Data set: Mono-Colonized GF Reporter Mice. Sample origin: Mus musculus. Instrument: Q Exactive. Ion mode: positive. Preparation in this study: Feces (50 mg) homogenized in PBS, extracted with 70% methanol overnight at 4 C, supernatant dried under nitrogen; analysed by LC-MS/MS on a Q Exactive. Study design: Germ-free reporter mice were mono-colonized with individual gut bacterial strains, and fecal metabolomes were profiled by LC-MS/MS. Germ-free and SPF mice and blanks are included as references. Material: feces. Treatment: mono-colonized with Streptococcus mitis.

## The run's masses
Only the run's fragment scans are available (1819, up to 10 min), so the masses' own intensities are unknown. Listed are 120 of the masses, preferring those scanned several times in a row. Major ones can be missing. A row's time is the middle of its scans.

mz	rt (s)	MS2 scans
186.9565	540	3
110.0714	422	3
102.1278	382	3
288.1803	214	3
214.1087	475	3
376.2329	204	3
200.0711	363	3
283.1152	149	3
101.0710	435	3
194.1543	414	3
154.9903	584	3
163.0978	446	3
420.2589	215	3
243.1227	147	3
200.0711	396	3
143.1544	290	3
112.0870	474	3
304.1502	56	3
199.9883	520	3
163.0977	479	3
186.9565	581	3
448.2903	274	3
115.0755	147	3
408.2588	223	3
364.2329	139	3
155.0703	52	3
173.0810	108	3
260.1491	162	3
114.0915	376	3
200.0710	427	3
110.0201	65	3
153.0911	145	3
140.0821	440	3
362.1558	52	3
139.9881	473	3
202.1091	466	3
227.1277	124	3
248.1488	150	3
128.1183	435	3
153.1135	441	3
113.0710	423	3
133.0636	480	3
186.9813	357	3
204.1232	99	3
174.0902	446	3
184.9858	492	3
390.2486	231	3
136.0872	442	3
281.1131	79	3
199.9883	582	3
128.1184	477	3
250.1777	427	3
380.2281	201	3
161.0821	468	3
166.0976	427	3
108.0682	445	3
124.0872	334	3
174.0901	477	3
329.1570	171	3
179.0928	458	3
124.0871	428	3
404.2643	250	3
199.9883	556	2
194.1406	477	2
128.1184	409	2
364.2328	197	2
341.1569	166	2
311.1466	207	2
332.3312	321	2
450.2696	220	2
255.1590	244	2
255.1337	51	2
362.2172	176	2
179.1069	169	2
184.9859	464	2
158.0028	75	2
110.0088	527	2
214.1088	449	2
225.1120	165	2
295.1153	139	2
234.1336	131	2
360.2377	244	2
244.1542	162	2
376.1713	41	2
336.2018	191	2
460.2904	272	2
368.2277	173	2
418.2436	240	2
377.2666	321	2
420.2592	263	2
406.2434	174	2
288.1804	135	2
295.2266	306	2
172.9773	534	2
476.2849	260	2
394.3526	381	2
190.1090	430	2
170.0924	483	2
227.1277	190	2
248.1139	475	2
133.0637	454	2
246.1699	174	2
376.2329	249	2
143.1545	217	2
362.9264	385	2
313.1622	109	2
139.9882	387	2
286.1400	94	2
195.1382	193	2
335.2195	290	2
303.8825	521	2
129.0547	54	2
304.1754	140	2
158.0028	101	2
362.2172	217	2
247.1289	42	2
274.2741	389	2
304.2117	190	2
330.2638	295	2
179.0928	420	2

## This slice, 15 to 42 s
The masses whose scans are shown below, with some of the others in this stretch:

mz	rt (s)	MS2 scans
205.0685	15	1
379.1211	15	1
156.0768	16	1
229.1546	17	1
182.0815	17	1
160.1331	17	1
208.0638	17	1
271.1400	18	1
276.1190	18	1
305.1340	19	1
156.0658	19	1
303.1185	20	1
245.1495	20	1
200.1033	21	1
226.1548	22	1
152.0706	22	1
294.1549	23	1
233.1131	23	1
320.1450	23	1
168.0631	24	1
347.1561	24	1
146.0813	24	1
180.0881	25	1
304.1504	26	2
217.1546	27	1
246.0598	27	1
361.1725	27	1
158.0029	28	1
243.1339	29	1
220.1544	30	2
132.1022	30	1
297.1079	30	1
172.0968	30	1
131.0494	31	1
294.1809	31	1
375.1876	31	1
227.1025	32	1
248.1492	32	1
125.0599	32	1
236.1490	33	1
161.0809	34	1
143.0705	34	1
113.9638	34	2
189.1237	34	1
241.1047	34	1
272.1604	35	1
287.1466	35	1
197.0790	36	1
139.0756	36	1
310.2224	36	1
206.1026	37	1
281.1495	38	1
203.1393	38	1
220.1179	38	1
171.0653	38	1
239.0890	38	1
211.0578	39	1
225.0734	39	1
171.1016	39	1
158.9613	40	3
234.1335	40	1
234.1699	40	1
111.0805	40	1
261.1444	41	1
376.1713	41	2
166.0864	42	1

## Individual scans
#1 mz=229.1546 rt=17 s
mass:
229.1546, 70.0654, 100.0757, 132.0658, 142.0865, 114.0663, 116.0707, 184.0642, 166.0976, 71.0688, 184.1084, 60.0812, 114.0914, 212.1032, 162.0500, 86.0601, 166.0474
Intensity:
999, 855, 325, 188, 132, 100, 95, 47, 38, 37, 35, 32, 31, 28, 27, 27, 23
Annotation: The ion is C11H21N2O3+.
Candidates for C11H20N2O3 [M]+, with the chance of each:
Tmap, CC(C(=O)N1CCCC1C(=O)[O-])[N+](C)(C)C (11%)
other (89%)
Peak assignments:
m/z 70.0654 C4H8N+
m/z 100.0757 C5H10NO+
m/z 116.0707 C5H10NO2+
m/z 132.0658 C5H10NO3+ (loss of C6H11N)
m/z 142.0865 C7H12NO2+ (loss of C4H9NO)
m/z 229.1546 precursor

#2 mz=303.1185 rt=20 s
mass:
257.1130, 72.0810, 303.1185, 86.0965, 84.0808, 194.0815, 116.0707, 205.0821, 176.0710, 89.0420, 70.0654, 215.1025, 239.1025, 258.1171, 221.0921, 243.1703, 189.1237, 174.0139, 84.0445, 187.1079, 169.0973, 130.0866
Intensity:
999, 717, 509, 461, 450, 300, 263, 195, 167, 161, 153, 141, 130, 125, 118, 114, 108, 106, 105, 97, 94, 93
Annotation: C12H19N2O7+; most likely C12H18N2O7 as [M+H]+. No structure assigned.
Peak assignments:
m/z 70.0654 C4H8N+
m/z 72.0810 C4H10N+
m/z 84.0445 C4H6NO+
m/z 84.0808 C5H10N+
m/z 86.0965 C5H12N+
m/z 116.0707 C5H10NO2+
m/z 130.0866 C6H12NO2+
m/z 169.0973 C8H13N2O2+
m/z 176.0710 C10H10NO2+
m/z 187.1079 C8H15N2O3+
m/z 189.1237 C8H17N2O3+
m/z 194.0815 C10H12NO3+
m/z 205.0821 C7H13N2O5+ (loss of C5H6O2)
m/z 215.1025 C9H15N2O4+ (loss of C3H4O3)
m/z 221.0921 C11H13N2O3+
m/z 239.1025 C11H15N2O4+ (loss of CH2O2 + H2O)
m/z 257.1130 C11H17N2O5+ (loss of CH2O2)
m/z 303.1185 precursor

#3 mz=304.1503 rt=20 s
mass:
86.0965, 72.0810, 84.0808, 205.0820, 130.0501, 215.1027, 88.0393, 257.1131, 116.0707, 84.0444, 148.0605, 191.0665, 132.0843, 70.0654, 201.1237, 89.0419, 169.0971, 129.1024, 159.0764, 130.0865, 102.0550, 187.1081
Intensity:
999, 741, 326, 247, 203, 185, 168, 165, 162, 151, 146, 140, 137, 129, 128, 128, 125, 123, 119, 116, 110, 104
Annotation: C12H22N3O6+; most likely C12H21N3O6 as [M+H]+. No structure assigned.
Peak assignments:
m/z 70.0654 C4H8N+
m/z 72.0810 C4H10N+
m/z 84.0444 C4H6NO+
m/z 84.0808 C5H10N+
m/z 86.0965 C5H12N+
m/z 88.0393 C3H6NO2+
m/z 102.0550 C4H8NO2+
m/z 116.0707 C5H10NO2+
m/z 129.1024 C6H13N2O+
m/z 130.0501 C5H8NO3+
m/z 130.0865 C6H12NO2+
m/z 148.0605 C5H10NO4+
m/z 159.0764 C6H11N2O3+
m/z 169.0971 C8H13N2O2+
m/z 187.1081 C8H15N2O3+
m/z 191.0665 C6H11N2O5+
m/z 201.1237 C9H17N2O3+
m/z 205.0820 C7H13N2O5+ (loss of C5H9NO)
m/z 215.1027 C9H15N2O4+ (loss of C3H7NO2)
m/z 257.1131 C11H17N2O5+ (loss of CH5NO)

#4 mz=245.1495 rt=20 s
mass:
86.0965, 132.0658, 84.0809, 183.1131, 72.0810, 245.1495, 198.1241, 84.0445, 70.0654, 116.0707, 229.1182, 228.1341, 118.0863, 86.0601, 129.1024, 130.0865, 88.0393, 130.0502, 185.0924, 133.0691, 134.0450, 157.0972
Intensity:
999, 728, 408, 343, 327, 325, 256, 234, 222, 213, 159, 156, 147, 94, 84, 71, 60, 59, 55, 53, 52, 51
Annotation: C11H21N2O4+; most likely C11H20N2O4 as [M+H]+. No structure assigned.
Candidates for C11H20N2O4 [M+H]+, with the chance of each:
CC(C)CC(N)C(=O)N1CC(O)CC1C(=O)O (6%)
isoleucyl-hydroxyproline, CCC(C)C(N)C(=O)N1CC(O)CC1C(=O)O (4%)
other (90%)
Peak assignments:
m/z 70.0654 C4H8N+
m/z 72.0810 C4H10N+
m/z 84.0445 C4H6NO+
m/z 84.0809 C5H10N+
m/z 86.0601 C4H8NO+
m/z 86.0965 C5H12N+
m/z 88.0393 C3H6NO2+
m/z 116.0707 C5H10NO2+
m/z 118.0863 C5H12NO2+
m/z 129.1024 C6H13N2O+
m/z 130.0502 C5H8NO3+
m/z 130.0865 C6H12NO2+
m/z 132.0658 C5H10NO3+
m/z 134.0450 C4H8NO4+
m/z 157.0972 C7H13N2O2+ (loss of C4H8O2)
m/z 183.1131 C9H15N2O2+ (loss of C2H6O2)
m/z 185.0924 C8H13N2O3+ (loss of C3H8O)
m/z 229.1182 C10H17N2O4+ (loss of CH4)
m/z 245.1495 precursor

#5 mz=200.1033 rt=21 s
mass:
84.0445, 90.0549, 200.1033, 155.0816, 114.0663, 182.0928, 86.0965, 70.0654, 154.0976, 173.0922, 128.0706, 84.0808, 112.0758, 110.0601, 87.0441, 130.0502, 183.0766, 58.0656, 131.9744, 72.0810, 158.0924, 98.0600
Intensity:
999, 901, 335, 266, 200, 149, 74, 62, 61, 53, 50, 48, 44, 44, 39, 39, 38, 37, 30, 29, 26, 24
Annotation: Best ion formula, uncertain: C8H14N3O3+. Class: Carboxylic acids and derivatives.
Peak assignments:
m/z 70.0654 C4H8N+
m/z 84.0445 C4H6NO+
m/z 84.0808 C5H10N+
m/z 86.0965 C5H12N+
m/z 90.0549 C3H8NO2+
m/z 110.0601 C6H8NO+ (loss of C2H6N2O2)
m/z 112.0758 C6H10NO+ (loss of C2H4N2O2)
m/z 114.0663 C4H8N3O+ (loss of C4H6O2)
m/z 128.0706 C6H10NO2+ (loss of C2H4N2O)
m/z 154.0976 C7H12N3O+ (loss of CH2O2)
m/z 155.0816 C7H11N2O2+ (loss of CH3NO)
m/z 173.0922 C7H13N2O3+ (loss of HCN)
m/z 182.0928 C8H12N3O2+ (loss of H2O)
m/z 200.1033 precursor

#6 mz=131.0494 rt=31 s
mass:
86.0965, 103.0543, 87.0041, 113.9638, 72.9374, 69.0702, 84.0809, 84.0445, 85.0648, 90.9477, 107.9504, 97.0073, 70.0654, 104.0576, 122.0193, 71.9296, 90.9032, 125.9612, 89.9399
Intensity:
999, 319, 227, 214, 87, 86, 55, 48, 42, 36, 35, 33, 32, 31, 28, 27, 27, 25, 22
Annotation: Losses from the precursor: CO to 103.0543. By mass alone: 103.0543 C8H7+, 84.0809 C5H10N+, 69.0702 C5H9+.

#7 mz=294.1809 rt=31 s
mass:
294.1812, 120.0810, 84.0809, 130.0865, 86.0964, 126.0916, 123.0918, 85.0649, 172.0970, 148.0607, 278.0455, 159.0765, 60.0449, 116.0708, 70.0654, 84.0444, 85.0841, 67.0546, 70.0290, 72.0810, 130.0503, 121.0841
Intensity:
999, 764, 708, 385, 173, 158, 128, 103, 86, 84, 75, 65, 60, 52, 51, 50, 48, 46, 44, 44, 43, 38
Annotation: Best ion formula, uncertain: C15H24N3O3+. Class: Carboxylic acids and derivatives.
Candidates for C15H23N3O3 [M+H]+, with the chance of each:
phenylalanyllysine, NCCCCC(NC(=O)C(N)Cc1ccccc1)C(=O)O (41%)
other (59%)
Peak assignments:
m/z 60.0449 C2H6NO+
m/z 67.0546 C5H7+
m/z 70.0290 C3H4NO+
m/z 70.0654 C4H8N+
m/z 72.0810 C4H10N+
m/z 84.0444 C4H6NO+
m/z 84.0809 C5H10N+
m/z 85.0649 C5H9O+
m/z 86.0964 C5H12N+
m/z 116.0708 C5H10NO2+
m/z 120.0810 C8H10N+
m/z 126.0916 C7H12NO+
m/z 130.0503 C5H8NO3+
m/z 130.0865 C6H12NO2+
m/z 159.0765 C6H11N2O3+
m/z 172.0970 C8H14NO3+
m/z 294.1812 precursor

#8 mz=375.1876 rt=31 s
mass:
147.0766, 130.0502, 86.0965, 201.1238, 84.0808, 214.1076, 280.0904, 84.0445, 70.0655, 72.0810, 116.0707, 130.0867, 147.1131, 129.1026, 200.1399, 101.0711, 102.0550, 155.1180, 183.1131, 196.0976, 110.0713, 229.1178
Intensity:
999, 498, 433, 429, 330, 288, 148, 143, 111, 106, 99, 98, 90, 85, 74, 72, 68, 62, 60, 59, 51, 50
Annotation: Tentatively Leu-Asp-Gln, CC(C)CC(N)C(=O)NC(CC(=O)O)C(=O)NC(CCC(N)=O)C(=O)O or a related isomer (C15H26N4O7, [M+H]+).
Peak assignments:
m/z 70.0655 C4H8N+
m/z 72.0810 C4H10N+
m/z 84.0445 C4H6NO+
m/z 84.0808 C5H10N+
m/z 86.0965 C5H12N+
m/z 101.0711 C4H9N2O+
m/z 102.0550 C4H8NO2+
m/z 110.0713 C5H8N3+
m/z 116.0707 C5H10NO2+
m/z 129.1026 C6H13N2O+
m/z 130.0502 C5H8NO3+
m/z 130.0867 C6H12NO2+
m/z 147.0766 C5H11N2O3+
m/z 147.1131 C6H15N2O2+
m/z 155.1180 C8H15N2O+
m/z 183.1131 C9H15N2O2+
m/z 196.0976 C10H14NO3+
m/z 200.1399 C9H18N3O2+
m/z 201.1238 C9H17N2O3+
m/z 214.1076 C10H16NO4+
m/z 229.1178 C10H17N2O4+

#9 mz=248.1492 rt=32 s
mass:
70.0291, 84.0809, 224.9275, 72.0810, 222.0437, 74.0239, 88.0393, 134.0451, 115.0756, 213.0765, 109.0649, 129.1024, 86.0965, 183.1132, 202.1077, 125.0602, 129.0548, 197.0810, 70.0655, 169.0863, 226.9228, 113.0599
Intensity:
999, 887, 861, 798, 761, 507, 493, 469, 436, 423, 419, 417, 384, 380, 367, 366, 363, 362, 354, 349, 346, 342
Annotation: Best ion formula, uncertain: C11H22NO5+.
Peak assignments:
m/z 70.0291 C3H4NO+
m/z 70.0655 C4H8N+
m/z 72.0810 C4H10N+
m/z 74.0239 C2H4NO2+
m/z 84.0809 C5H10N+
m/z 86.0965 C5H12N+
m/z 88.0393 C3H6NO2+
m/z 109.0649 C7H9O+
m/z 113.0599 C6H9O2+
m/z 115.0756 C6H11O2+
m/z 125.0602 C7H9O2+
m/z 129.0548 C6H9O3+
m/z 134.0451 C4H8NO4+
m/z 169.0863 C9H13O3+
m/z 202.1077 C9H16NO4+ (loss of C2H6O)

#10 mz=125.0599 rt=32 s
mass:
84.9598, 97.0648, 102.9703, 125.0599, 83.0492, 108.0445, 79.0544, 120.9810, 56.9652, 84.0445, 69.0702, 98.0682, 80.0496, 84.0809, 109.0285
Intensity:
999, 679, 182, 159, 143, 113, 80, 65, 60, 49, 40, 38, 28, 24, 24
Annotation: The ion is C7H9O2+. Much of the strong signal is not assigned to this ion.

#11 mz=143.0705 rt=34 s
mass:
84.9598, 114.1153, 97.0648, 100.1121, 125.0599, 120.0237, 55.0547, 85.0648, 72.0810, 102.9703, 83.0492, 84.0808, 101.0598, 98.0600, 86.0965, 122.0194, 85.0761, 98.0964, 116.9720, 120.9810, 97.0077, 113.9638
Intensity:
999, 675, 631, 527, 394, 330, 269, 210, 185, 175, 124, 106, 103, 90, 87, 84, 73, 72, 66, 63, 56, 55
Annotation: Losses from the precursor: H2O to 125.0599, C2H2O to 101.0598, CH2O2 to 97.0648, C2H4O2 to 83.0492. By mass alone: 125.0599 C7H9O2+, 101.0598 C5H9O2+, 98.0600 C5H8NO+, 97.0648 C6H9O+, 85.0761 C4H9N2+, 85.0648 C5H9O+, 83.0492 C5H7O+, 55.0547 C4H7+.

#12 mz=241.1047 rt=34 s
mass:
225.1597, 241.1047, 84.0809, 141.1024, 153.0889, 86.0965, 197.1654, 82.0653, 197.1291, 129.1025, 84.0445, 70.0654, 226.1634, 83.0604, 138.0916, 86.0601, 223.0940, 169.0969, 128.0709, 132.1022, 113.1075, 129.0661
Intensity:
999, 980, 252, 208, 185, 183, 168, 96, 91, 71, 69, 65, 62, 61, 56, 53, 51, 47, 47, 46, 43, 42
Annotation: By mass alone: 138.0916 C8H12NO+, 129.1025 C6H13N2O+, 86.0965 C5H12N+, 86.0601 C4H8NO+, 84.0809 C5H10N+, 84.0445 C4H6NO+, 83.0604 C4H7N2+, 82.0653 C5H8N+, 70.0654 C4H8N+. Possible markers: 86.0965 (leucine or isoleucine immonium), 84.0809 (lysine or pipecolate immonium).

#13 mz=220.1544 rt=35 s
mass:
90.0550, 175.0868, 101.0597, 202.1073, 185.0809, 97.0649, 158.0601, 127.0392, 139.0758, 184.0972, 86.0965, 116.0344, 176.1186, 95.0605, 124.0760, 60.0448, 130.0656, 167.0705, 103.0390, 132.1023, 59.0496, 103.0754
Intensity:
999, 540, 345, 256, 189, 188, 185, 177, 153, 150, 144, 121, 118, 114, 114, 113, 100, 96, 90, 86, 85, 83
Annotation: Best ion formula, uncertain: C10H22NO4+.
Peak assignments:
m/z 59.0496 C3H7O+
m/z 60.0448 C2H6NO+
m/z 86.0965 C5H12N+
m/z 90.0550 C3H8NO2+
m/z 97.0649 C6H9O+
m/z 101.0597 C5H9O2+
m/z 103.0390 C4H7O3+
m/z 103.0754 C5H11O2+
m/z 116.0344 C4H6NO3+
m/z 124.0760 C7H10NO+
m/z 132.1023 C6H14NO2+ (loss of C4H8O2)
m/z 139.0758 C8H11O2+

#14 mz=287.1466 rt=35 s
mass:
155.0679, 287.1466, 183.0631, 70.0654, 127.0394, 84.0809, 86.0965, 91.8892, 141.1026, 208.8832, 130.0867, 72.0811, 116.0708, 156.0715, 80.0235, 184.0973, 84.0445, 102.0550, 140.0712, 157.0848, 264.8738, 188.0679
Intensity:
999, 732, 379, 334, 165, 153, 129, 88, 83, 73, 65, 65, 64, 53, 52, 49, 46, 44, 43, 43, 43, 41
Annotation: By mass alone: 141.1026 C7H13N2O+, 130.0867 C6H12NO2+, 116.0708 C5H10NO2+, 86.0965 C5H12N+, 84.0809 C5H10N+, 72.0811 C4H10N+, 70.0654 C4H8N+. Possible markers: 84.0809 (lysine or pipecolate immonium), 70.0654 (proline immonium).

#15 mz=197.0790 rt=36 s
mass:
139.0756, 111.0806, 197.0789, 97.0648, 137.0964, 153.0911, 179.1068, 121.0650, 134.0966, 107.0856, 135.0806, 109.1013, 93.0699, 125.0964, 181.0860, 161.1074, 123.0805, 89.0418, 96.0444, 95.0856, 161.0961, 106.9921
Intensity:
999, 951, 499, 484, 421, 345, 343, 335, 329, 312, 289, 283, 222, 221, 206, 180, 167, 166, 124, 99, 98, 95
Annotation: Best ion formula, uncertain: C8H14NaO4+. Another ion of the same compound would help confirm this.
Peak assignments:
m/z 93.0699 C7H9+
m/z 95.0856 C7H11+
m/z 97.0648 C6H9O+
m/z 111.0806 C7H11O+ (loss of CH3NaO3)
m/z 121.0650 C8H9O+
m/z 139.0756 C8H11O2+
m/z 197.0789 precursor

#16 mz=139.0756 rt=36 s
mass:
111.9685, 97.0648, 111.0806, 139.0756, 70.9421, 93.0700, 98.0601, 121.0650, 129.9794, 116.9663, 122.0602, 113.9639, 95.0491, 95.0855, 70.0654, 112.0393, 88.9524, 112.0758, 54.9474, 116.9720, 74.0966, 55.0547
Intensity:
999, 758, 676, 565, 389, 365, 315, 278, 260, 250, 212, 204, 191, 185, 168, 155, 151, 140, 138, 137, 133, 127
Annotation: Losses from the precursor: H2O to 121.0650, CO to 111.0806, C2H2O to 97.0648, CH2O2 to 93.0700. By mass alone: 121.0650 C8H9O+, 111.0806 C7H11O+, 98.0601 C5H8NO+, 97.0648 C6H9O+, 95.0855 C7H11+, 95.0491 C6H7O+, 93.0700 C7H9+, 74.0966 C4H12N+, 70.0654 C4H8N+, 55.0547 C4H7+. Possible markers: 70.0654 (proline immonium).

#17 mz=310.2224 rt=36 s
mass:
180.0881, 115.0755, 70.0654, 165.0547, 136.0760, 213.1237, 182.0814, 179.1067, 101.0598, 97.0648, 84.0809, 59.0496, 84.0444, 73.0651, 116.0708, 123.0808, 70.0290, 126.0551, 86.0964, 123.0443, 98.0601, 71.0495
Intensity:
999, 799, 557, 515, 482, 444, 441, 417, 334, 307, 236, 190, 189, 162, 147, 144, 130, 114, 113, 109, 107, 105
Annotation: Best ion formula, uncertain: C14H32NO6+. This scan alone may not settle the call.
Peak assignments:
m/z 59.0496 C3H7O+
m/z 71.0495 C4H7O+
m/z 73.0651 C4H9O+
m/z 97.0648 C6H9O+
m/z 101.0598 C5H9O2+
m/z 115.0755 C6H11O2+
m/z 123.0443 C7H7O2+
m/z 179.1067 C11H15O2+

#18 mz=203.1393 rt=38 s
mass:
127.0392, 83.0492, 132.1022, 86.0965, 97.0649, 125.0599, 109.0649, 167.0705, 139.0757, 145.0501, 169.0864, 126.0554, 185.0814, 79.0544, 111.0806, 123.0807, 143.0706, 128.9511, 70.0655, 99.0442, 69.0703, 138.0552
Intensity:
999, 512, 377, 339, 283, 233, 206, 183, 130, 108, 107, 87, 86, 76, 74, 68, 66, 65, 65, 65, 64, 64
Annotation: C9H19N2O3+; most likely C9H18N2O3 as [M+H]+. No structure assigned. This scan alone may not settle the call.
Candidates for C9H18N2O3 [M+H]+, with the chance of each:
Ala-Leu, CC(C)CC(NC(=O)C(C)N)C(=O)O (23%)
Ala-Ile, CCC(C)C(NC(=O)C(C)N)C(=O)O (16%)
other (61%)
Peak assignments:
m/z 69.0703 C5H9+
m/z 70.0655 C4H8N+
m/z 79.0544 C6H7+
m/z 83.0492 C5H7O+
m/z 86.0965 C5H12N+
m/z 97.0649 C6H9O+
m/z 99.0442 C5H7O2+
m/z 109.0649 C7H9O+
m/z 111.0806 C7H11O+ (loss of C2H8N2O2)
m/z 125.0599 C7H9O2+
m/z 126.0554 C6H8NO2+
m/z 132.1022 C6H14NO2+ (loss of C3H5NO)
m/z 139.0757 C8H11O2+
m/z 143.0706 C7H11O3+ (loss of C2H8N2)

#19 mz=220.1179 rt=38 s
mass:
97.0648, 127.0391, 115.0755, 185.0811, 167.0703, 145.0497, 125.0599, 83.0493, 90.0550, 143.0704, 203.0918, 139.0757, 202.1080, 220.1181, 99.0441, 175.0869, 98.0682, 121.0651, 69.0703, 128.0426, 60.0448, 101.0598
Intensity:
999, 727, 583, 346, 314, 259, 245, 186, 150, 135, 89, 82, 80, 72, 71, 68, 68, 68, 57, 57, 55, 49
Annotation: C9H18NO5+; most likely C9H14O5 as [M+NH4]+. No structure assigned.
Peak assignments:
m/z 69.0703 C5H9+
m/z 83.0493 C5H7O+
m/z 97.0648 C6H9O+
m/z 99.0441 C5H7O2+
m/z 101.0598 C5H9O2+
m/z 115.0755 C6H11O2+
m/z 121.0651 C8H9O+
m/z 125.0599 C7H9O2+
m/z 127.0391 C6H7O3+
m/z 139.0757 C8H11O2+
m/z 143.0704 C7H11O3+ (loss of C2H7NO2)
m/z 145.0497 C6H9O4+ (loss of C3H9NO)
m/z 167.0703 C9H11O3+ (loss of 2 H2O + NH3)
m/z 185.0811 C9H13O4+ (loss of H2O + NH3)
m/z 202.1080 C9H16NO4+ (loss of H2O)
m/z 203.0918 C9H15O5+ (loss of NH3)
m/z 220.1181 precursor

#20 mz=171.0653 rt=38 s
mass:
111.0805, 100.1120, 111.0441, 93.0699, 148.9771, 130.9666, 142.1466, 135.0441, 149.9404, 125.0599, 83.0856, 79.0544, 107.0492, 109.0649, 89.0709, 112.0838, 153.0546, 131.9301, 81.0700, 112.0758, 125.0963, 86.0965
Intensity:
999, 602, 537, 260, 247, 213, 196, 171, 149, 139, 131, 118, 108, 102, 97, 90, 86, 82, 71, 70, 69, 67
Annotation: C8H11O4+; most likely C8H10O4 as [M+H]+. No structure assigned.
Candidates for C8H10O4 [M+H]+, with the chance of each:
3,4-dihydroxyphenylglycol, OCC(O)c1ccc(O)c(O)c1 (7%)
1,6-Dihydroxy-4-methylcyclohexa-2,4-diene-1-carboxylic acid, CC1=CC(O)C(O)(C(=O)O)C=C1 (4%)
other (89%)
Peak assignments:
m/z 79.0544 C6H7+ (loss of C2H4O4)
m/z 81.0700 C6H9+ (loss of C2H2O4)
m/z 83.0856 C6H11+ (loss of C2O4)
m/z 93.0699 C7H9+ (loss of CH2O4)
m/z 107.0492 C7H7O+ (loss of CH2O2 + H2O)
m/z 109.0649 C7H9O+ (loss of CH2O3)
m/z 111.0441 C6H7O2+ (loss of C2H4O2)
m/z 125.0599 C7H9O2+ (loss of CH2O2)
m/z 135.0441 C8H7O2+ (loss of 2 H2O)
m/z 153.0546 C8H9O3+ (loss of H2O)

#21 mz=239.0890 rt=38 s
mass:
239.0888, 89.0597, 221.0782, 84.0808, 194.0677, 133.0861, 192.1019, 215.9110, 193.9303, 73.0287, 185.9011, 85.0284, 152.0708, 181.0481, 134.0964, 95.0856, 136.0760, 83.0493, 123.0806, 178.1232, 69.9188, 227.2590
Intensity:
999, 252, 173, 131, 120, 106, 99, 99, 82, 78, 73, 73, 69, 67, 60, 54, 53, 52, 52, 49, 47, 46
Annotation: Losses from the precursor: H2O to 221.0782, CH3NO to 194.0677. By mass alone: 136.0760 C8H10NO+, 134.0964 C9H12N+, 133.0861 C6H13O3+, 95.0856 C7H11+, 89.0597 C4H9O2+, 85.0284 C4H5O2+, 84.0808 C5H10N+, 83.0493 C5H7O+, 73.0287 C3H5O2+. Possible markers: 136.0760 (tyrosine immonium), 133.0861 (polyethylene glycol unit), 89.0597 (polyethylene glycol unit).

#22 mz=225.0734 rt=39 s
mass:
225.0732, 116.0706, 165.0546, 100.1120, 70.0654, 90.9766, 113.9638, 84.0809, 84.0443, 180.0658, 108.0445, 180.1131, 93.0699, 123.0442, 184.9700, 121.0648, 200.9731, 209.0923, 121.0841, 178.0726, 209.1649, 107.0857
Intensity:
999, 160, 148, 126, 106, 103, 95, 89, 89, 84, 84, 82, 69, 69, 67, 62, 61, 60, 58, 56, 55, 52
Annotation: Elutes with scan 19, and the two masses fit one molecule, C9H14O5, as [M+NH4]+ there and [M+Na]+ here. Going by this scan only: By mass alone: 116.0706 C5H10NO2+, 108.0445 C6H6NO+, 93.0699 C7H9+, 84.0443 C4H6NO+, 70.0654 C4H8N+. Possible markers: 84.0443 (glutamate or glutamine fragment), 70.0654 (proline immonium).

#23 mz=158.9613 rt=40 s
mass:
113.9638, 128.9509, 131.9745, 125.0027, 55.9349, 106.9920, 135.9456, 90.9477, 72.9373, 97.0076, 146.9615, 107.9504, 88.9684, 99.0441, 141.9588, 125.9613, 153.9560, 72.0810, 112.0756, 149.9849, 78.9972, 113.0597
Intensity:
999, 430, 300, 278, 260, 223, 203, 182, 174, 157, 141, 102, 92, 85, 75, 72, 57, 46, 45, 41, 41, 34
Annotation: Reads as salt cluster ion.

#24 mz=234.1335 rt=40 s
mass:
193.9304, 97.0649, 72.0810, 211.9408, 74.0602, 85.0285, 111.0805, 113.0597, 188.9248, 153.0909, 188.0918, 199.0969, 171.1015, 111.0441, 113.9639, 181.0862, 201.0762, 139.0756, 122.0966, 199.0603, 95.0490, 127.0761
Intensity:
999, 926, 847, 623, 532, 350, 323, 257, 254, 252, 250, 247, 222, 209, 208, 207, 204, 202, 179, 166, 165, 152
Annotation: The ion is C10H20NO5+.
Peak assignments:
m/z 85.0285 C4H5O2+
m/z 95.0490 C6H7O+
m/z 97.0649 C6H9O+
m/z 111.0441 C6H7O2+
m/z 111.0805 C7H11O+
m/z 113.0597 C6H9O2+
m/z 127.0761 C7H11O2+
m/z 139.0756 C8H11O2+
m/z 153.0909 C9H13O2+
m/z 171.1015 C9H15O3+ (loss of CH5NO2)
m/z 181.0862 C10H13O3+ (loss of 2 H2O + NH3)
m/z 188.0918 C8H14NO4+ (loss of C2H6O)
m/z 199.0969 C10H15O4+ (loss of H2O + NH3)

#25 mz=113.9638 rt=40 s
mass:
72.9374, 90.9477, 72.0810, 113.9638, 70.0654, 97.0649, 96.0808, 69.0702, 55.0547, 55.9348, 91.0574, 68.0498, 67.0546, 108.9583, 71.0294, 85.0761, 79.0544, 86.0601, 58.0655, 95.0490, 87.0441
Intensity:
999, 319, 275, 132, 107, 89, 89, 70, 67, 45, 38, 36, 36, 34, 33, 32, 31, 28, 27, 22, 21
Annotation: Probably not a sample metabolite as such: iron adduct ion, FeC2H4NO+.

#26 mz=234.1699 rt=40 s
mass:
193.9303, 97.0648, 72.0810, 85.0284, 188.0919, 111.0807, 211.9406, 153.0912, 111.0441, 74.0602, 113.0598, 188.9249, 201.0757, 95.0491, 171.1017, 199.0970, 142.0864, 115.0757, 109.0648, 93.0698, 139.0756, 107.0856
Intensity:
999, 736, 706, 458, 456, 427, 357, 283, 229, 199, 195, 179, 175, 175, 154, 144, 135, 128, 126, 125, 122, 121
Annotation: Best ion formula, uncertain: C11H24NO4+.
Peak assignments:
m/z 85.0284 C4H5O2+
m/z 93.0698 C7H9+
m/z 95.0491 C6H7O+
m/z 97.0648 C6H9O+
m/z 107.0856 C8H11+
m/z 109.0648 C7H9O+
m/z 111.0441 C6H7O2+
m/z 111.0807 C7H11O+
m/z 113.0598 C6H9O2+
m/z 115.0757 C6H11O2+
m/z 139.0756 C8H11O2+
m/z 153.0912 C9H13O2+
m/z 171.1017 C9H15O3+

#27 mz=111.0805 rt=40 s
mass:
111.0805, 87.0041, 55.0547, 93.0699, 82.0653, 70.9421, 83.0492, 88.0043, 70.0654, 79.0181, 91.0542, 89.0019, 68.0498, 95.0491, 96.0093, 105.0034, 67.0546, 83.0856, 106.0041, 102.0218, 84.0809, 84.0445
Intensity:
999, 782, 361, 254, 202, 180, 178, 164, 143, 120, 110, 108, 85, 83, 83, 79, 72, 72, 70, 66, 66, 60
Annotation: Losses from the precursor: H2O to 93.0699, C2H4 to 83.0492. By mass alone: 95.0491 C6H7O+, 93.0699 C7H9+, 83.0856 C6H11+, 83.0492 C5H7O+, 82.0653 C5H8N+, 70.0654 C4H8N+, 68.0498 C4H6N+, 67.0546 C5H7+, 55.0547 C4H7+. Possible markers: 70.0654 (proline immonium).

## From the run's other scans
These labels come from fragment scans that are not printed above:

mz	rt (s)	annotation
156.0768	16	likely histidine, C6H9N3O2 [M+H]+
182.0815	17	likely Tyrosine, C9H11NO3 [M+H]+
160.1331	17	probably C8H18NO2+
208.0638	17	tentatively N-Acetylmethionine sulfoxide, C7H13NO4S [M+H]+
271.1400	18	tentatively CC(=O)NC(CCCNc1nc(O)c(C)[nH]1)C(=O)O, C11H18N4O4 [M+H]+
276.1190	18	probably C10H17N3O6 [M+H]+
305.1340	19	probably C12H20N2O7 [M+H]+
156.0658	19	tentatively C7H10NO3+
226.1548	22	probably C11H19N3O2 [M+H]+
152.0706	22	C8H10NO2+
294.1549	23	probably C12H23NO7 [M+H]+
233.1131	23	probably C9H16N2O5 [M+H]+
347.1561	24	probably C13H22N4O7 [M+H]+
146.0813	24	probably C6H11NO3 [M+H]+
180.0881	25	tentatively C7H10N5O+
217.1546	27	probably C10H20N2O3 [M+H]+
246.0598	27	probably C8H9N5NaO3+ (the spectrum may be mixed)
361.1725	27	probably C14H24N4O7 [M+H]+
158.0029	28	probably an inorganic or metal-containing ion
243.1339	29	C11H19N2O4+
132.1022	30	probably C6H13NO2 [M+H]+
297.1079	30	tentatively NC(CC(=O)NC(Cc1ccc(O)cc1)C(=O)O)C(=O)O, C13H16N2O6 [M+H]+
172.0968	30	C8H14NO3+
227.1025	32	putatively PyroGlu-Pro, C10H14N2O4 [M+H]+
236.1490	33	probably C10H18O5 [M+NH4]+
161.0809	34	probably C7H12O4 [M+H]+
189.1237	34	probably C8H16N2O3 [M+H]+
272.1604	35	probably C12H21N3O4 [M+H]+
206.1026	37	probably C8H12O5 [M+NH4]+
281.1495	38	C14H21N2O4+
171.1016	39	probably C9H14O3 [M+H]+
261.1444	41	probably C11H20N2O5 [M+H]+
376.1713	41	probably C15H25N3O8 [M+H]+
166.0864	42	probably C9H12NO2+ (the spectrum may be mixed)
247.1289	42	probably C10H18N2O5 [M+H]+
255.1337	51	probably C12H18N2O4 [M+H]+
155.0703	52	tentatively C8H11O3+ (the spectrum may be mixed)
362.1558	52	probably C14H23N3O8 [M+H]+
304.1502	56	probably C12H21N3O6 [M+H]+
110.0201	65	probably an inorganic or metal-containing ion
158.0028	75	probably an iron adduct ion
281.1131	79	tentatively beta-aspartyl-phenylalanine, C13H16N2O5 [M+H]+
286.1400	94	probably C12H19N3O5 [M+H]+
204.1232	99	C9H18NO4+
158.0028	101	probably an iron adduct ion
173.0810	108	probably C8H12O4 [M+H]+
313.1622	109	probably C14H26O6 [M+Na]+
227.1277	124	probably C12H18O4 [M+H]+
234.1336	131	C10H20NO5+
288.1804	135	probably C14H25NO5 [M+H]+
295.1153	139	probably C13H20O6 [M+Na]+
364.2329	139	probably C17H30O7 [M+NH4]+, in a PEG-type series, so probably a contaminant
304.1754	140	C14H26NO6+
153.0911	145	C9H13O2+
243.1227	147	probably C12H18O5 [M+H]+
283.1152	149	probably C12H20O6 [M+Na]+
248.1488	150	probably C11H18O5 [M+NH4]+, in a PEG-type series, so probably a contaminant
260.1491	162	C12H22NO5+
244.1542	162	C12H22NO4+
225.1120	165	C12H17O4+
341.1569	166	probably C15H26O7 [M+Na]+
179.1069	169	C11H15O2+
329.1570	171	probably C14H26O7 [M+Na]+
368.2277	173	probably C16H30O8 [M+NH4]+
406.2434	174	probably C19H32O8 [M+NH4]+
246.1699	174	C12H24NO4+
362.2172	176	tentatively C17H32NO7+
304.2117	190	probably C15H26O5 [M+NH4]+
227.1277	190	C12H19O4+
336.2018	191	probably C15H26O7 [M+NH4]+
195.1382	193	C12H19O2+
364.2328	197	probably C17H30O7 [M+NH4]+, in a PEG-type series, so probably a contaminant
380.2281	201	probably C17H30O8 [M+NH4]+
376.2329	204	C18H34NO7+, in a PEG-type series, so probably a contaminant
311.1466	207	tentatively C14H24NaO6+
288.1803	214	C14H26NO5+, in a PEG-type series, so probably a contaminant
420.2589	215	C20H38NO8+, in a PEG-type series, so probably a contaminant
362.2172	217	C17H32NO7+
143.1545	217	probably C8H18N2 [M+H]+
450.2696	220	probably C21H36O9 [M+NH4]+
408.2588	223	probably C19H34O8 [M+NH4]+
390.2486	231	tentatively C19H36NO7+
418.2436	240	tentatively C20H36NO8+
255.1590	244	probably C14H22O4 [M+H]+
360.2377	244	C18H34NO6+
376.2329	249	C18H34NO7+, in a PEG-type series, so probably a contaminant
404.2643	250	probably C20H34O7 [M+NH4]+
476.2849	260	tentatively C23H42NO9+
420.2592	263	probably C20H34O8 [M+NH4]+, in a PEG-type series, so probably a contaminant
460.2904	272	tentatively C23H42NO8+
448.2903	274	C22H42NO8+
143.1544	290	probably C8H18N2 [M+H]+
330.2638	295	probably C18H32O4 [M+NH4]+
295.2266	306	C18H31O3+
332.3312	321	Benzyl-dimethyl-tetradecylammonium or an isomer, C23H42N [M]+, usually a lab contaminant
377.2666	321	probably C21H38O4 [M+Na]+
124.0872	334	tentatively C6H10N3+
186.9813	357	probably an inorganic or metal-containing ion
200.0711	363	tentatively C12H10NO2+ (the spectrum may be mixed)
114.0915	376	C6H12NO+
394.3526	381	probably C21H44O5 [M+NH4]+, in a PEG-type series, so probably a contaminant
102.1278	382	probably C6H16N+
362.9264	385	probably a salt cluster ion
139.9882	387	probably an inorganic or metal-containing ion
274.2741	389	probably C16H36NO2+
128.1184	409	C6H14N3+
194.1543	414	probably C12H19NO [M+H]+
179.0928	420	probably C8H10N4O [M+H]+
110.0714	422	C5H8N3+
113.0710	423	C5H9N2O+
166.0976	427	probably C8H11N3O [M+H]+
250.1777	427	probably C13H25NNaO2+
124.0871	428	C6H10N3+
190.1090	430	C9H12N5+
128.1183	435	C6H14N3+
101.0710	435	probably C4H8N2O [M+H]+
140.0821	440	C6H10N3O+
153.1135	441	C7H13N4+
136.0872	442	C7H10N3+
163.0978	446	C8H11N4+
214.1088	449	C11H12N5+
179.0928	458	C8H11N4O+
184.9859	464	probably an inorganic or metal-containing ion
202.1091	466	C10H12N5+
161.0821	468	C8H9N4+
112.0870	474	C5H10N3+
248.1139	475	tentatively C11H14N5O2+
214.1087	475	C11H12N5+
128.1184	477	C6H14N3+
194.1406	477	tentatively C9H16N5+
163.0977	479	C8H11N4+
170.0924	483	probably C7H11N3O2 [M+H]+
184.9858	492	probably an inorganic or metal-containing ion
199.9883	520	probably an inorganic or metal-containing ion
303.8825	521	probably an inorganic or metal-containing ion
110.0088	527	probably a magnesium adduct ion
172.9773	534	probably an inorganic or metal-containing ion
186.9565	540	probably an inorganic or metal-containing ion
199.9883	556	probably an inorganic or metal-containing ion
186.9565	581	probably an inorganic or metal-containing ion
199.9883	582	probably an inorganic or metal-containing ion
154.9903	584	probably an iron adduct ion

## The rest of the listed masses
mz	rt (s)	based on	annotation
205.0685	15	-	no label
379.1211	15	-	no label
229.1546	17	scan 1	C11H21N2O3+
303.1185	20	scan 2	probably C12H18N2O7 [M+H]+
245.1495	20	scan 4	probably C11H20N2O4 [M+H]+
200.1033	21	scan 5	tentatively C8H14N3O3+
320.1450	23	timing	probably [M+NH4]+ of the molecule that gives 303.1185 (C12H18N2O7)
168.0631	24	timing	probably [M+Na]+ of the molecule that gives 146.0813 (C6H11NO3)
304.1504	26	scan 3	probably C12H21N3O6 [M+H]+
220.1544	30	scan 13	tentatively C10H22NO4+
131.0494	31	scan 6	no label
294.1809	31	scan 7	tentatively C15H24N3O3+
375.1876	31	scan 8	tentatively Leu-Asp-Gln or an isomer, C15H26N4O7 [M+H]+
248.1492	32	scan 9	tentatively C11H22NO5+
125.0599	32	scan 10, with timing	probably [M+H-2H2O]+ of the molecule that gives 161.0809 (C7H12O4)
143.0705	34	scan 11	no label
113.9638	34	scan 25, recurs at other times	probably an iron adduct ion (perhaps background, or a peak's tail)
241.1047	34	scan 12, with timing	probably [M+Na]+ of the molecule that gives 236.1490 (C10H18O5)
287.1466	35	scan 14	no label
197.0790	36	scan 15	tentatively C8H14NaO4+
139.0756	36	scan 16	no label
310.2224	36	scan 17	tentatively C14H32NO6+
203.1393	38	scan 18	probably C9H18N2O3 [M+H]+
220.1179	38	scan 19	probably C9H14O5 [M+NH4]+
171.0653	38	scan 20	probably C8H10O4 [M+H]+
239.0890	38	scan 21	no label
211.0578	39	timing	probably [M+Na]+ of the molecule that gives 206.1026 (C8H12O5)
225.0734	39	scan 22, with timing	probably [M+Na]+ of the molecule that gives 220.1179 (C9H14O5)
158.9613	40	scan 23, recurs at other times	probably a salt cluster ion (perhaps background, or a peak's tail)
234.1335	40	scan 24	C10H20NO5+
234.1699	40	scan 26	tentatively C11H24NO4+
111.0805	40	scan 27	no label
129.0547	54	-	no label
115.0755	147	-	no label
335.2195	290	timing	probably [M+Na]+ of the molecule that gives 330.2638 (C18H32O4)
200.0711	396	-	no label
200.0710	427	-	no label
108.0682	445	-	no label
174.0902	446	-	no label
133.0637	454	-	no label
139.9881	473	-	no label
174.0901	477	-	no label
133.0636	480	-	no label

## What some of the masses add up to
- At 20 s, 2 masses probably come from one molecule, C12H18N2O7: 303.1185 [M+H]+ and 320.1450 [M+NH4]+.
- At 24 s, 2 masses probably come from one molecule, C6H11NO3: 146.0813 [M+H]+ and 168.0631 [M+Na]+.
- At 33 s, 2 masses probably come from one molecule, C10H18O5: 236.1490 [M+NH4]+ and 241.1047 [M+Na]+.
- At 34 s, 2 masses probably come from one molecule, C7H12O4: 161.0809 [M+H]+ and 125.0599 [M+H-2H2O]+.
- At 37 s, 2 masses probably come from one molecule, C8H12O5: 206.1026 [M+NH4]+ and 211.0578 [M+Na]+.
- At 38 s, 2 masses probably come from one molecule, C9H14O5: 220.1179 [M+NH4]+ and 225.0734 [M+Na]+.
- At 295 s, 2 masses probably come from one molecule, C18H32O4: 330.2638 [M+NH4]+ and 335.2195 [M+Na]+.